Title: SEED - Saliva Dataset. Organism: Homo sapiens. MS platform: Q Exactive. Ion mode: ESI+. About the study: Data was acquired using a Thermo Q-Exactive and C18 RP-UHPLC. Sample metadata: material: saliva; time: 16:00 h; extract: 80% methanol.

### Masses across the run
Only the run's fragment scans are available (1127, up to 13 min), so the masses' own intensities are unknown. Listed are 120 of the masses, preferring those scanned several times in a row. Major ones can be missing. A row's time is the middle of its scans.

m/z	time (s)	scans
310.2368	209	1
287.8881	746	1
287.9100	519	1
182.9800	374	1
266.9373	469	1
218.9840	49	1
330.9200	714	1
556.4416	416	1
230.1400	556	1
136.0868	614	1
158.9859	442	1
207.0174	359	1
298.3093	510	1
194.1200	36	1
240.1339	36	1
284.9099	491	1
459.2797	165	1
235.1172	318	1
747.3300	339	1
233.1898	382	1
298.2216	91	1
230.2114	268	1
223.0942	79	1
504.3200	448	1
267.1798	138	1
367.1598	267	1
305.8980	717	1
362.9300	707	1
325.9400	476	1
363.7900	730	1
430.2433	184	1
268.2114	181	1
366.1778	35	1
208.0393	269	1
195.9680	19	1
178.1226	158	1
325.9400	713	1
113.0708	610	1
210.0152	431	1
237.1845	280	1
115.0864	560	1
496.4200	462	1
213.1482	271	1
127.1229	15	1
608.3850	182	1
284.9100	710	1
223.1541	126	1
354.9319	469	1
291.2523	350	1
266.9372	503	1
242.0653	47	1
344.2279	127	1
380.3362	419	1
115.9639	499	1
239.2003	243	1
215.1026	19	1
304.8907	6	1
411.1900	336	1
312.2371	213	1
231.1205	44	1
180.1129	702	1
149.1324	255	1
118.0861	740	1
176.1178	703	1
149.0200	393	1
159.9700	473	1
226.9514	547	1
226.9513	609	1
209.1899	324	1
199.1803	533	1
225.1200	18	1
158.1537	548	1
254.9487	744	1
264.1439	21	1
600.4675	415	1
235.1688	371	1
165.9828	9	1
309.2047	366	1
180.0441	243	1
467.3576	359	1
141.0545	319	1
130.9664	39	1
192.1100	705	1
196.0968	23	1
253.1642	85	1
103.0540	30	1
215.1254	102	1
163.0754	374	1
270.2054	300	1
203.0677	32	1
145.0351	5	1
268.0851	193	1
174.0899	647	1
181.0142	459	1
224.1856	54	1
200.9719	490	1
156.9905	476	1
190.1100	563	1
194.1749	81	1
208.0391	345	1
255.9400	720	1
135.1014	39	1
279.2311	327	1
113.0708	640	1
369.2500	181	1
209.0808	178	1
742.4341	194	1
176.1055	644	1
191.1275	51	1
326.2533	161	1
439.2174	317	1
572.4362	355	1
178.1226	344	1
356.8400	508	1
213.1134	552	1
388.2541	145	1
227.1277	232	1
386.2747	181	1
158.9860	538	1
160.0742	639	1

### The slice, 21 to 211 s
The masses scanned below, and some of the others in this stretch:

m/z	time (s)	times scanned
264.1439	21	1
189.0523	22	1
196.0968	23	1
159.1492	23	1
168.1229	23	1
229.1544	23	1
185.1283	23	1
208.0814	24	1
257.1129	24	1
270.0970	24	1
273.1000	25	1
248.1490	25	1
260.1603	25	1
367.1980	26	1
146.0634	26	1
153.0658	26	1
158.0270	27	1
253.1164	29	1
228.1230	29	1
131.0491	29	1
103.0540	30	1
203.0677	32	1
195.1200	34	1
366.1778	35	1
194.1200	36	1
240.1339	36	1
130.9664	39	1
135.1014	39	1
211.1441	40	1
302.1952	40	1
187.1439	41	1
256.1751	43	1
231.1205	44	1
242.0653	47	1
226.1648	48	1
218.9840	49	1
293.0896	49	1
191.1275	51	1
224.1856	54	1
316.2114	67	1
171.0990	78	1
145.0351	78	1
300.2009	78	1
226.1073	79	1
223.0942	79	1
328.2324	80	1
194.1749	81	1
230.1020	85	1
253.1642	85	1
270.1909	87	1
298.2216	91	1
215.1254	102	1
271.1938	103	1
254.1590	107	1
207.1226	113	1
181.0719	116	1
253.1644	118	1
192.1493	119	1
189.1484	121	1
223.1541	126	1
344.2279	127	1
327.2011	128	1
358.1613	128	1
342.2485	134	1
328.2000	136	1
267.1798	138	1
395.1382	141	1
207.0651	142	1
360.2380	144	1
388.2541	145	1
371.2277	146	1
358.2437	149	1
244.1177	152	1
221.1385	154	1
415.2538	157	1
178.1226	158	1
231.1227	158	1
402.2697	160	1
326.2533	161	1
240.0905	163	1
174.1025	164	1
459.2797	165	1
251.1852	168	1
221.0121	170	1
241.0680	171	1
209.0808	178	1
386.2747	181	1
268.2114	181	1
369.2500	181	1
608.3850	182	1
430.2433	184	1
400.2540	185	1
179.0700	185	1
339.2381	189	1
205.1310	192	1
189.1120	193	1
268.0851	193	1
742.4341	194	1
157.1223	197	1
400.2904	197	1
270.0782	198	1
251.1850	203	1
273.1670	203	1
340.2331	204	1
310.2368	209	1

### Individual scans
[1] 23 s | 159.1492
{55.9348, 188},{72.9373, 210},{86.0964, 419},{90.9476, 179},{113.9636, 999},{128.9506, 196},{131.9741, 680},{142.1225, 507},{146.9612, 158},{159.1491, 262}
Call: [M+H]+ of C8H18N2O, probably C3:0 Cadaverine, CCC(=O)NCCCCCN. Some main peaks are unassigned, so the spectrum may be mixed.

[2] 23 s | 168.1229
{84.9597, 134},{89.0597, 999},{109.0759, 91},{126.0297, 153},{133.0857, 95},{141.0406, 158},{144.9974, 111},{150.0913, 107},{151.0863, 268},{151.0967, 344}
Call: Tentatively Triethylene glycol, OCCOCCOCCO (C6H14O4, [M+NH4]+).
Ranked candidates for C6H14O4 [M+NH4]+:
Triethylene glycol, OCCOCCOCCO (53%)
1-[1-(1-hydroxyethoxy)ethoxy]ethanol, CC(O)OC(C)OC(C)O (3%)
other (44%)
Annotated peaks:
89.0597 = C4H9O2+
133.0857 = C6H13O3+ (loss of H2O + NH3)
151.0967 = C6H15O4+ (loss of NH3)

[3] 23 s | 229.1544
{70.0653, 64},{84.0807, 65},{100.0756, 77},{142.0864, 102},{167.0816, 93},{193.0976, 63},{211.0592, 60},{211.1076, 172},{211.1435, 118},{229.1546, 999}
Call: Tentative composition C11H21N2O3+.
Annotated peaks:
70.0653 = C4H8N+
84.0807 = C5H10N+
100.0756 = C5H10NO+
142.0864 = C7H12NO2+ (loss of C4H9NO)
167.0816 = C8H11N2O2+
211.1435 = C11H19N2O2+ (loss of H2O)
229.1546 = C11H21N2O3+ precursor

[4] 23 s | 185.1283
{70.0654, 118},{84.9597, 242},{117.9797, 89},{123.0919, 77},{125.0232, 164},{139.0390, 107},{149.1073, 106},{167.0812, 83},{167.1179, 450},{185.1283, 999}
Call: C9H17N2O2+; most likely C9H16N2O2 as [M+H]+. No structure assigned.
Annotated peaks:
70.0654 = C4H8N+
123.0919 = C7H11N2+ (loss of C2H6O2)
149.1073 = C9H13N2+ (loss of 2 H2O)
167.1179 = C9H15N2O+ (loss of H2O)
185.1283 = C9H17N2O2+ precursor

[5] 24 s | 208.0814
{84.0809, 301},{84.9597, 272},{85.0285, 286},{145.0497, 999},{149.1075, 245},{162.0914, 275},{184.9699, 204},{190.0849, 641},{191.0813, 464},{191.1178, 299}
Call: Tentative composition C7H14NO6+.

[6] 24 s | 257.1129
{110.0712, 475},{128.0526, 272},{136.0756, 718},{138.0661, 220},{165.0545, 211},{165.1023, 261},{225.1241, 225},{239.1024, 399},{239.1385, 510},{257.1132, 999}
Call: Tentative composition C11H17N2O5+. Likely class: Carboxylic acids and derivatives.
Ranked candidates for C11H13NO5 [M+NH4]+:
O=C(CO)NC(Cc1ccc(O)cc1)C(=O)O (26%)
other (74%)
Annotated peaks:
136.0756 = C8H10NO+
165.0545 = C9H9O3+ (loss of C2H8N2O2)
165.1023 = C9H13N2O+ (loss of C2H4O4)
239.1024 = C11H15N2O4+ (loss of H2O)
257.1132 = C11H17N2O5+ precursor

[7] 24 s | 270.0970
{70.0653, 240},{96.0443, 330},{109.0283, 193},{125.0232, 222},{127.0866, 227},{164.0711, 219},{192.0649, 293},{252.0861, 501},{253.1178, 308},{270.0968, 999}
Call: Tentative composition C12H16NO6+. This scan alone may not settle the call.
Annotated peaks:
70.0653 = C4H8N+
96.0443 = C5H6NO+
109.0283 = C6H5O2+
125.0232 = C6H5O3+
164.0711 = C9H10NO2+
192.0649 = C10H10NO3+ (loss of C2H6O3)
252.0861 = C12H14NO5+ (loss of H2O)
270.0968 = C12H16NO6+ precursor

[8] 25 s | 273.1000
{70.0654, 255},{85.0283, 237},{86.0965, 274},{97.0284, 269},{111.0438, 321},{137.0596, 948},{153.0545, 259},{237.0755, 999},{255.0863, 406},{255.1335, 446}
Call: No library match. No confident formula. By mass alone: 153.0545 C8H9O3+, 111.0438 C6H7O2+, 97.0284 C5H5O2+, 86.0965 C5H12N+, 85.0283 C4H5O2+, 70.0654 C4H8N+.

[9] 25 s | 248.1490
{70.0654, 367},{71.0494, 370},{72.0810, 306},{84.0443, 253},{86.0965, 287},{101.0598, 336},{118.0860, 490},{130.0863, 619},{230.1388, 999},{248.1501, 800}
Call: C11H22NO5+; most likely C11H21NO5 as [M+H]+. No structure assigned.
Annotated peaks:
70.0654 = C4H8N+
71.0494 = C4H7O+
72.0810 = C4H10N+
84.0443 = C4H6NO+
86.0965 = C5H12N+
101.0598 = C5H9O2+
118.0860 = C5H12NO2+
130.0863 = C6H12NO2+
230.1388 = C11H20NO4+ (loss of H2O)
248.1501 = C11H22NO5+ precursor

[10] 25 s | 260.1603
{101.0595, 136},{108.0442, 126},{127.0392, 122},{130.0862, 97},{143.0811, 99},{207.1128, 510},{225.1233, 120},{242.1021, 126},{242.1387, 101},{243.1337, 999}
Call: C11H22N3O4+; most likely C11H18N2O4 as [M+NH4]+. No structure assigned.
Annotated peaks:
101.0595 = C5H9O2+
108.0442 = C6H6NO+
127.0392 = C6H7O3+
130.0862 = C6H12NO2+
143.0811 = C6H11N2O2+
207.1128 = C11H15N2O2+ (loss of 2 H2O + NH3)
225.1233 = C11H17N2O3+ (loss of H2O + NH3)
243.1337 = C11H19N2O4+ (loss of NH3)

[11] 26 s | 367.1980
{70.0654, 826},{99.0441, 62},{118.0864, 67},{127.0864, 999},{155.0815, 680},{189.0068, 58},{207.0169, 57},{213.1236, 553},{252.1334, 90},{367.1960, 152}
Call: Tentatively NCC(=O)N1CCCC1C(=O)N1CCCC1C(=O)N1CCCC1C(=O)O or a related isomer (C17H26N4O5, [M+H]+). Likely class: Polypeptides.
Annotated peaks:
70.0654 = C4H8N+
99.0441 = C5H7O2+
118.0864 = C5H12NO2+
127.0864 = C6H11N2O+
155.0815 = C7H11N2O2+
213.1236 = C10H17N2O3+
252.1334 = C12H18N3O3+
367.1960 = C17H27N4O5+ precursor

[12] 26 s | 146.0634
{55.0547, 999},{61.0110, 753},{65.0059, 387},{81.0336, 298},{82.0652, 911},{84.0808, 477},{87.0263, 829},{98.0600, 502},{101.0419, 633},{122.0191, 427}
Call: The ion is C6H12NOS+.
Annotated peaks:
55.0547 = C4H7+ (loss of C2H5NOS)
61.0110 = C2H5S+ (loss of C4H7NO)
65.0059 = CH5OS+ (loss of C5H7N)
81.0336 = C5H5O+
82.0652 = C5H8N+ (loss of CH4OS)
84.0808 = C5H10N+ (loss of CH2OS)
87.0263 = C4H7S+ (loss of C2H5NO)
98.0600 = C5H8NO+ (loss of CH4S)
101.0419 = C5H9S+ (loss of CH3NO)

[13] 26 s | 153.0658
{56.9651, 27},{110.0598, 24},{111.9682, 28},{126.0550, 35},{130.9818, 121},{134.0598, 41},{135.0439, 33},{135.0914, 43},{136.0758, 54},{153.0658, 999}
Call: C7H9N2O2+; most likely C7H8N2O2 as [M+H]+. No structure assigned.

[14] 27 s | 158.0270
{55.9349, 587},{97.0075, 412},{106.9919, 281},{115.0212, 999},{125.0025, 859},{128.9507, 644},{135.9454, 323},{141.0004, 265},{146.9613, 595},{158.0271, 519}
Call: The ion is C6H8NO2S+. Some main peaks are unassigned, so the spectrum may be mixed.

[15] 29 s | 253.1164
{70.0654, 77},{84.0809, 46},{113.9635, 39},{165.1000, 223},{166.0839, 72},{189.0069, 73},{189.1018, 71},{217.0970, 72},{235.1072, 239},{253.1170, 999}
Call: Tentative composition C10H18N2NaO4+. This scan alone may not settle the call.

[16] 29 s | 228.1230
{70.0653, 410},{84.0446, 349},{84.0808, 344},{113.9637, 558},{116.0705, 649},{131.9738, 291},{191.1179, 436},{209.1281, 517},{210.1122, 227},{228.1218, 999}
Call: Tentative composition C11H18NO4+. This scan alone may not settle the call.
Annotated peaks:
70.0653 = C4H8N+
84.0446 = C4H6NO+
84.0808 = C5H10N+
116.0705 = C5H10NO2+
210.1122 = C11H16NO3+ (loss of H2O)
228.1218 = C11H18NO4+ precursor

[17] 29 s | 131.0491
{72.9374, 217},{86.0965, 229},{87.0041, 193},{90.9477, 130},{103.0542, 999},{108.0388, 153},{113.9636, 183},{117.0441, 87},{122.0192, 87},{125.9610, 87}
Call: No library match. No confident formula. Losses from the precursor: CO to 103.0542. By mass alone: 117.0441 C7H5N2+, 103.0542 C8H7+.

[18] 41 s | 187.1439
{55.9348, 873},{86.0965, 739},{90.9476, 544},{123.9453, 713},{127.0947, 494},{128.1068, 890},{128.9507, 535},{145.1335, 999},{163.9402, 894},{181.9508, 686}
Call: The ion is C9H19N2O2+. This scan alone may not settle the call. Some main peaks are unassigned, so the spectrum may be mixed.

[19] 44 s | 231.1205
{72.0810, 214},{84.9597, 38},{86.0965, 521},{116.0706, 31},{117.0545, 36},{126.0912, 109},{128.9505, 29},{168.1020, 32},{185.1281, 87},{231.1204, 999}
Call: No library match. No confident formula. By mass alone: 126.0912 C7H12NO+, 86.0965 C5H12N+, 72.0810 C4H10N+.

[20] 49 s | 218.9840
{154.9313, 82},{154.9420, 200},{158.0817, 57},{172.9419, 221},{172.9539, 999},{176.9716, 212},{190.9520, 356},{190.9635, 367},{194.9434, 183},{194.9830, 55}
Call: Reads as inorganic or metal-containing ion.

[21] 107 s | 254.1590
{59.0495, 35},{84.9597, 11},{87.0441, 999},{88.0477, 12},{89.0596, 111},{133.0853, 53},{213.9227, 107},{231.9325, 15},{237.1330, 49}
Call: C10H24NO6+; most likely C10H20O6 as [M+NH4]+. No structure assigned.
Annotated peaks:
87.0441 = C4H7O2+
89.0596 = C4H9O2+
133.0853 = C6H13O3+
237.1330 = C10H21O6+ (loss of NH3)

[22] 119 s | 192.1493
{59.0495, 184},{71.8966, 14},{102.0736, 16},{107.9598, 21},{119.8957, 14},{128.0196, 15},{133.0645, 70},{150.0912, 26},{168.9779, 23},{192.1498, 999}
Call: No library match. No confident formula.

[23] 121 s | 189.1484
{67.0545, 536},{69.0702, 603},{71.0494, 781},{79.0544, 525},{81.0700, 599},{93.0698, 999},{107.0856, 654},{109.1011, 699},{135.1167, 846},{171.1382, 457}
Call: C10H21O3+; most likely C10H20O3 as [M+H]+. No structure assigned.
Annotated peaks:
67.0545 = C5H7+
69.0702 = C5H9+
71.0494 = C4H7O+
79.0544 = C6H7+
81.0700 = C6H9+
93.0698 = C7H9+
107.0856 = C8H11+
109.1011 = C8H13+
135.1167 = C10H15+ (loss of 3 H2O)
171.1382 = C10H19O2+ (loss of H2O)

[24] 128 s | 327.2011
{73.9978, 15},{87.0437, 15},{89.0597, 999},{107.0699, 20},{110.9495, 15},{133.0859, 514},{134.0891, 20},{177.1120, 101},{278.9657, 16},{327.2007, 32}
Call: C14H30O8, seen as [M+H]+; assigned to heptaethylene glycol, OCCOCCOCCOCCOCCOCCOCCO. Likely class: Organooxygen compounds.
Ranked candidates for C14H30O8 [M+H]+:
heptaethylene glycol, OCCOCCOCCOCCOCCOCCOCCO (97%)
other (3%)
Annotated peaks:
89.0597 = C4H9O2+ (piece *CCOCCO)
133.0859 = C6H13O3+ (piece *CCOCCOCCO)
177.1120 = C8H17O4+ (piece *CCOCCOCCOCCO)
327.2007 = C14H31O8+ precursor

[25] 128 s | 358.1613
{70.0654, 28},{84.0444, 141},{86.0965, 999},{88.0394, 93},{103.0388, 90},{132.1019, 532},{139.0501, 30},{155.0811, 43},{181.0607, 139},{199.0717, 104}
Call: C15H24N3O7+; most likely C15H23N3O7 as [M+H]+. No structure assigned.
Ranked candidates for C15H23N3O7 [M+H]+:
CCC(C)C(NC(=O)C(CC(=O)O)NC(=O)C1CCC(=O)N1)C(=O)O (in silico) (14%)
other (86%)
Annotated peaks:
84.0444 = C4H6NO+
86.0965 = C5H12N+
88.0394 = C3H6NO2+
103.0388 = C4H7O3+
132.1019 = C6H14NO2+
155.0811 = C7H11N2O2+
181.0607 = C8H9N2O3+
199.0717 = C8H11N2O4+

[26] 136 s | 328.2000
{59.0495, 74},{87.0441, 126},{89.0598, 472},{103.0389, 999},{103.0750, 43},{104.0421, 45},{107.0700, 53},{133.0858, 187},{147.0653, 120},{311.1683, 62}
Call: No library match. No confident formula. By mass alone: 133.0858 C6H13O3+, 107.0700 C4H11O3+, 103.0389 C4H7O3+, 89.0598 C4H9O2+, 87.0441 C4H7O2+, 59.0495 C3H7O+.

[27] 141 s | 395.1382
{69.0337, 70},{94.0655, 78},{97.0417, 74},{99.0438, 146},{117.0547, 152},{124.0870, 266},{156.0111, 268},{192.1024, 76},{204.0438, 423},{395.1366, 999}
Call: C17H23N4O5S+; most likely C17H22N4O5S as [M+H]+. No structure assigned. Likely class: Benzene and substituted derivatives.
Annotated peaks:
69.0337 = C4H5O+
94.0655 = C6H8N+
99.0438 = C5H7O2+
117.0547 = C5H9O3+
124.0870 = C6H10N3+
156.0111 = C6H6NO2S+
192.1024 = C11H14NO2+
395.1366 = C17H23N4O5S+ precursor

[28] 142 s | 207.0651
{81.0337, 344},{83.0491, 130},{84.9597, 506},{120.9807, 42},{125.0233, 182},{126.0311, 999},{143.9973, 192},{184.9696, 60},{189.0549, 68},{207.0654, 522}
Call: C11H11O4+; most likely C11H10O4 as [M+H]+. No structure assigned.
Ranked candidates for C11H10O4 [M+H]+:
O=c1cc(CCc2ccco2)occ1O (in silico) (15%)
other (85%)
Annotated peaks:
81.0337 = C5H5O+
83.0491 = C5H7O+
125.0233 = C6H5O3+ (loss of C5H6O)
126.0311 = C6H6O3+•
189.0549 = C11H9O3+ (loss of H2O)
207.0654 = C11H11O4+ precursor

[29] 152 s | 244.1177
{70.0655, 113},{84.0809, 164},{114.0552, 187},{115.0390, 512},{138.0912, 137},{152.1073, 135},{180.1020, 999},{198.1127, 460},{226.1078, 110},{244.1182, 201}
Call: C11H18NO5+; most likely C11H17NO5 as [M+H]+. No structure assigned.
Ranked candidates for C11H17NO5 [M+H]+:
1-(4-carboxybutanoylamino)cyclopentane-1-carboxylic acid, O=C(O)CCCC(=O)NC1(C(=O)O)CCCC1 (28%)
other (72%)
Annotated peaks:
70.0655 = C4H8N+
84.0809 = C5H10N+
114.0552 = C5H8NO2+
115.0390 = C5H7O3+
138.0912 = C8H12NO+
152.1073 = C9H14NO+ (loss of C2H4O4)
180.1020 = C10H14NO2+ (loss of CH2O2 + H2O)
198.1127 = C10H16NO3+ (loss of CH2O2)
226.1078 = C11H16NO4+ (loss of H2O)
244.1182 = C11H18NO5+ precursor

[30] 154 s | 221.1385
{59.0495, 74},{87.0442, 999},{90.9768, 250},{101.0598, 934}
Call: Tentative composition C10H21O5+.
Ranked candidates for C10H20O5 [M+H]+:
methyl 4-[2-(2-methoxyethoxy)ethoxy]butanoate, COCCOCCOCCCC(=O)OC (11%)
2-[2-(2-ethoxyethoxy)ethoxy]ethyl acetate, CCOCCOCCOCCOC(C)=O (5%)
other (84%)
Annotated peaks:
59.0495 = C3H7O+
87.0442 = C4H7O2+
101.0598 = C5H9O2+

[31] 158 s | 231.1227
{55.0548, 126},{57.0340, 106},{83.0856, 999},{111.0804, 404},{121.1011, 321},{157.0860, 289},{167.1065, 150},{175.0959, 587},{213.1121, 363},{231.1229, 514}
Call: C11H19O5+; most likely C11H18O5 as [M+H]+. No structure assigned.
Ranked candidates for C11H18O5 [M+H]+:
8-(oxiran-2-ylmethoxy)-8-oxooctanoic acid, O=C(O)CCCCCCC(=O)OCC1CO1 (28%)
other (72%)
Annotated peaks:
55.0548 = C4H7+
57.0340 = C3H5O+
83.0856 = C6H11+
111.0804 = C7H11O+
121.1011 = C9H13+
157.0860 = C8H13O3+ (loss of C3H6O2)
167.1065 = C10H15O2+ (loss of CH2O2 + H2O)
175.0959 = C8H15O4+ (loss of C3H4O)
213.1121 = C11H17O4+ (loss of H2O)
231.1229 = C11H19O5+ precursor

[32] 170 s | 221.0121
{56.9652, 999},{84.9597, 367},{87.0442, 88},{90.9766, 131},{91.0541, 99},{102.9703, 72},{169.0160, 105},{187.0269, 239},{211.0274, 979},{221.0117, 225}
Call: Reads as calcium adduct ion (CaC9H9O4+).

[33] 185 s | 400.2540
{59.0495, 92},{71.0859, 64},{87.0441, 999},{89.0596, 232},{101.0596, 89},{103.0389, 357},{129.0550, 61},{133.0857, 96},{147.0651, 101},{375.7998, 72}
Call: C17H38NO9+; most likely C17H34O9 as [M+NH4]+. No structure assigned.
Ranked candidates for C17H34O9 [M+NH4]+:
COCCOCCOCCOCCOCCOCCOCCC(=O)OC (16%)
CCOC(=O)CCOCCOCCOCCOCCOCCOCCO (12%)
other (72%)
Annotated peaks:
59.0495 = C3H7O+
71.0859 = C5H11+
87.0441 = C4H7O2+
89.0596 = C4H9O2+
101.0596 = C5H9O2+
103.0389 = C4H7O3+
129.0550 = C6H9O3+
133.0857 = C6H13O3+
147.0651 = C6H11O4+

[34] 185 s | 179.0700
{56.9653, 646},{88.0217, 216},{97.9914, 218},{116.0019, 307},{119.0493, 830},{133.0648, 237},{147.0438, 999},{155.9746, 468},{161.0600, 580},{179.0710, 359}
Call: C10H11O3+; most likely C10H10O3 as [M+H]+. No structure assigned.
Ranked candidates for C10H10O3 [M+H]+:
Coniferyl aldehyde, COc1cc(C=CC=O)ccc1O (21%)
3-(3-hydroxy-4-methoxyphenyl)prop-2-enal, COc1ccc(C=CC=O)cc1O (6%)
Methyl 4-hydroxycinnamate, COC(=O)C=Cc1ccc(O)cc1 (3%)
other (70%)
Annotated peaks:
119.0493 = C8H7O+ (loss of C2H4O2)
133.0648 = C9H9O+ (loss of CH2O2)
147.0438 = C9H7O2+ (loss of CH4O)
161.0600 = C10H9O2+ (loss of H2O)
179.0710 = C10H11O3+ precursor

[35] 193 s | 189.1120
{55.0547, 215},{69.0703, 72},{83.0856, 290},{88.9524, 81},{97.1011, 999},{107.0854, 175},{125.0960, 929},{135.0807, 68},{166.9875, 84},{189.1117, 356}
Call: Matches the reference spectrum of Azelaic acid. Formula C9H16O4, ion [M+H]+, structure C(CCCCCCC(=O)O)C(=O)O. In shorthand, FA 9:1;O2. Isomers are not excluded.
Annotated peaks:
55.0547 = C4H7+
69.0703 = C5H9+
83.0856 = C6H11+
97.1011 = C7H13+ (loss of C2H4O4)
107.0854 = C8H11+
125.0960 = C8H13O+ (loss of CH2O2 + H2O)
135.0807 = C9H11O+ (loss of 3 H2O)
189.1117 = C9H17O4+ precursor

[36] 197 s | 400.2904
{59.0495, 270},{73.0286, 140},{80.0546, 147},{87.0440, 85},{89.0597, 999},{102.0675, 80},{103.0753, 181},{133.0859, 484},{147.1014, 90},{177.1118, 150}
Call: Tentative composition C18H42NO8+.
Annotated peaks:
59.0495 = C3H7O+
73.0286 = C3H5O2+
87.0440 = C4H7O2+
89.0597 = C4H9O2+
103.0753 = C5H11O2+
133.0859 = C6H13O3+
147.1014 = C7H15O3+
177.1118 = C8H17O4+

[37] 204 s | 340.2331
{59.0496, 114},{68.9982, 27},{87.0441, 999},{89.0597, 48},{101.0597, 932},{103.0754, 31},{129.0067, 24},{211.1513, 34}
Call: C15H34NO7+; most likely C15H30O7 as [M+NH4]+. No structure assigned.
Annotated peaks:
59.0496 = C3H7O+
87.0441 = C4H7O2+
89.0597 = C4H9O2+
101.0597 = C5H9O2+

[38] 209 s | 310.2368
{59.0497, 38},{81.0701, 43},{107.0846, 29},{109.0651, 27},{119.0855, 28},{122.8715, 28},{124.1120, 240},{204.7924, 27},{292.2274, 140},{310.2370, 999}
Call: The ion is C18H32NO3+.
Annotated peaks:
59.0497 = C3H7O+
81.0701 = C6H9+
107.0846 = C8H11+
109.0651 = C7H9O+
119.0855 = C9H11+
124.1120 = C8H14N+
292.2274 = C18H30NO2+ (loss of H2O)
310.2370 = C18H32NO3+ precursor

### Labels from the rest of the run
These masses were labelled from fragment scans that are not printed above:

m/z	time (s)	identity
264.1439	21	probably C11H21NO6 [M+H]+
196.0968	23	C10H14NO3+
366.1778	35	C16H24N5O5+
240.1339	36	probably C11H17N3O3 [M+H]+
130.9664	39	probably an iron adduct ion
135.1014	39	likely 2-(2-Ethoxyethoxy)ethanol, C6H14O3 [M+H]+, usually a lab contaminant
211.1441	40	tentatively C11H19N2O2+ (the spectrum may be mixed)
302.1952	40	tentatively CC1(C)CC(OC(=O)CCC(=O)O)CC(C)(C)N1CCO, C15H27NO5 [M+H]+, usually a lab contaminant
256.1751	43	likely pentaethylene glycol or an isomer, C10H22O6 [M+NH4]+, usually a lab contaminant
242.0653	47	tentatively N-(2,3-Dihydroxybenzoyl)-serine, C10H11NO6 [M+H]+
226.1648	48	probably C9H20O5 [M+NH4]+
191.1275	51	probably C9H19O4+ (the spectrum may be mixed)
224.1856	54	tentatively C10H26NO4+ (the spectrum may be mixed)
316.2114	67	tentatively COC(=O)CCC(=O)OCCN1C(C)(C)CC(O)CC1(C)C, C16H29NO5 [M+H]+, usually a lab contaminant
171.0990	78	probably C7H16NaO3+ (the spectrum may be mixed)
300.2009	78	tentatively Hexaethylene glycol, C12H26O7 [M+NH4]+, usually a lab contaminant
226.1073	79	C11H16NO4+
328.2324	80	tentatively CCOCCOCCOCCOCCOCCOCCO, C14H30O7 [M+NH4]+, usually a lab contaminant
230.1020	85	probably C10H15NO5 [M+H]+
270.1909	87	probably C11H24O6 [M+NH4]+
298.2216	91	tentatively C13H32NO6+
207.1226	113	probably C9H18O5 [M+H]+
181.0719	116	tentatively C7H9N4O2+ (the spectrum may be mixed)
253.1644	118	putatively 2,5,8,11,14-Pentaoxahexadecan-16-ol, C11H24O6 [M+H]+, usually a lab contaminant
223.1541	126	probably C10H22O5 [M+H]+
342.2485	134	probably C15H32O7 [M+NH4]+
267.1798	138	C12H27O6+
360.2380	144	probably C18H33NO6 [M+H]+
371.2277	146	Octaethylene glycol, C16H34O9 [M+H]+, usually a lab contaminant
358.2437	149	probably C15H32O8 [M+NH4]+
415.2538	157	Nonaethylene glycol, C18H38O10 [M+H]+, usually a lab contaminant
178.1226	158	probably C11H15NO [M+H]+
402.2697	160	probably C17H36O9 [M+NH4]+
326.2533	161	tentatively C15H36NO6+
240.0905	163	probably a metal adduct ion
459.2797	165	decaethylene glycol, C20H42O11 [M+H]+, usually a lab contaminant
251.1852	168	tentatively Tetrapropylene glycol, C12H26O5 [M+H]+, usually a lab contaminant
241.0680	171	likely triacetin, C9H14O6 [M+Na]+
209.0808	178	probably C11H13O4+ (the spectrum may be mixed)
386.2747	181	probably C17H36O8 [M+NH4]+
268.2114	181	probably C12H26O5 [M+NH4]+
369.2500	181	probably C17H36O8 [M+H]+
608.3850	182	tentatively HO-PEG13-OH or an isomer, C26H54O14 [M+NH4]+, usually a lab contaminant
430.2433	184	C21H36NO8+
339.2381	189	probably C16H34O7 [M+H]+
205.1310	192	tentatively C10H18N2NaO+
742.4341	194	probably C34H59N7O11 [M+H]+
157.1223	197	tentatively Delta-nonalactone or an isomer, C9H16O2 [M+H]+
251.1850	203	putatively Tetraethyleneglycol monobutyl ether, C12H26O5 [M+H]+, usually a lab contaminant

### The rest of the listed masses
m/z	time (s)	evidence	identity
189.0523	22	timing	probably [M+K]+ of the molecule that gives 168.1229 (tentatively Triethylene glycol), usually a lab contaminant
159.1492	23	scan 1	likely C3:0 Cadaverine, C8H18N2O [M+H]+ (the spectrum may be mixed)
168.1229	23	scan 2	tentatively Triethylene glycol, C6H14O4 [M+NH4]+, usually a lab contaminant
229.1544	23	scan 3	tentatively C11H21N2O3+
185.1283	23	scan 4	probably C9H16N2O2 [M+H]+
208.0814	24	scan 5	tentatively C7H14NO6+
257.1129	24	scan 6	tentatively C11H17N2O5+
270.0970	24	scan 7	tentatively C12H16NO6+
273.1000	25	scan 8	unknown
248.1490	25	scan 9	probably C11H21NO5 [M+H]+
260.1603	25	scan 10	probably C11H18N2O4 [M+NH4]+
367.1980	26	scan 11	tentatively NCC(=O)N1CCCC1C(=O)N1CCCC1C(=O)N1CCCC1C(=O)O or an isomer, C17H26N4O5 [M+H]+
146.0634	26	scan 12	C6H12NOS+
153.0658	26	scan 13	probably C7H8N2O2 [M+H]+
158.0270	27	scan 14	probably C6H8NO2S+ (the spectrum may be mixed)
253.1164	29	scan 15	tentatively C10H18N2NaO4+
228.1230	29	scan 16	tentatively C11H18NO4+
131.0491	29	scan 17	unknown
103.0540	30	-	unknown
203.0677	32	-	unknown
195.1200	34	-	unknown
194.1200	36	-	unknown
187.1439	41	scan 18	probably C9H19N2O2+ (the spectrum may be mixed)
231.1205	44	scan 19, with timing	probably [M+Na]+ of the molecule that gives 226.1648 (C9H20O5)
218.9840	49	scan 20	probably an inorganic or metal-containing ion
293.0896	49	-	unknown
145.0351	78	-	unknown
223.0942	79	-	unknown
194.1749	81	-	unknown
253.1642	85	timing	probably [M+H]+ of the molecule that gives 270.1909 (C11H24O6)
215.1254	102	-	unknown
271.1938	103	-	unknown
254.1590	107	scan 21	probably C10H20O6 [M+NH4]+
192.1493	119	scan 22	unknown
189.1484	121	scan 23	probably C10H20O3 [M+H]+
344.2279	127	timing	probably [M+NH4]+ of the molecule that gives 327.2011 (heptaethylene glycol), usually a lab contaminant
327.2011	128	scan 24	heptaethylene glycol, C14H30O8 [M+H]+, usually a lab contaminant
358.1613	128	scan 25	probably C15H23N3O7 [M+H]+
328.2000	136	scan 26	unknown
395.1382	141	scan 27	probably C17H22N4O5S [M+H]+
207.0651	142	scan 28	probably C11H10O4 [M+H]+
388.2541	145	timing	probably [M+NH4]+ of the molecule that gives 371.2277 (Octaethylene glycol), usually a lab contaminant
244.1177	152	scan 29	probably C11H17NO5 [M+H]+
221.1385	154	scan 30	tentatively C10H21O5+
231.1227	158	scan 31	probably C11H18O5 [M+H]+
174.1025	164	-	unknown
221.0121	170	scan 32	probably a calcium adduct ion
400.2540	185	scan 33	probably C17H34O9 [M+NH4]+
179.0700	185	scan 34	probably C10H10O3 [M+H]+
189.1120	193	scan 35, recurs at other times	putatively Azelaic acid, C9H16O4 [M+H]+ (perhaps background, or a peak's tail)
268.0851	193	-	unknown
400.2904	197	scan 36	tentatively C18H42NO8+
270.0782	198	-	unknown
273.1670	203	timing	probably [M+Na]+ of the molecule that gives 251.1850 (putatively Tetraethyleneglycol monobutyl ether), usually a lab contaminant
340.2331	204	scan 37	probably C15H30O7 [M+NH4]+
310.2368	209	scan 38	C18H32NO3+

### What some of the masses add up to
- At 23 s, 2 masses probably come from one molecule, tentatively Triethylene glycol (C6H14O4), usually a lab contaminant: 168.1229 [M+NH4]+ and 189.0523 [M+K]+.
- At 48 s, 2 masses probably come from one molecule, C9H20O5: 226.1648 [M+NH4]+ and 231.1205 [M+Na]+.
- At 87 s, 2 masses probably come from one molecule, C11H24O6: 270.1909 [M+NH4]+ and 253.1642 [M+H]+.
- At 128 s, 2 masses probably come from one molecule, heptaethylene glycol (C14H30O8), usually a lab contaminant: 327.2011 [M+H]+ and 344.2279 [M+NH4]+.
- At 146 s, 2 masses probably come from one molecule, Octaethylene glycol (C16H34O9), usually a lab contaminant: 371.2277 [M+H]+ and 388.2541 [M+NH4]+.
- At 203 s, 2 masses probably come from one molecule, putatively Tetraethyleneglycol monobutyl ether (C12H26O5), usually a lab contaminant: 251.1850 [M+H]+ and 273.1670 [M+Na]+.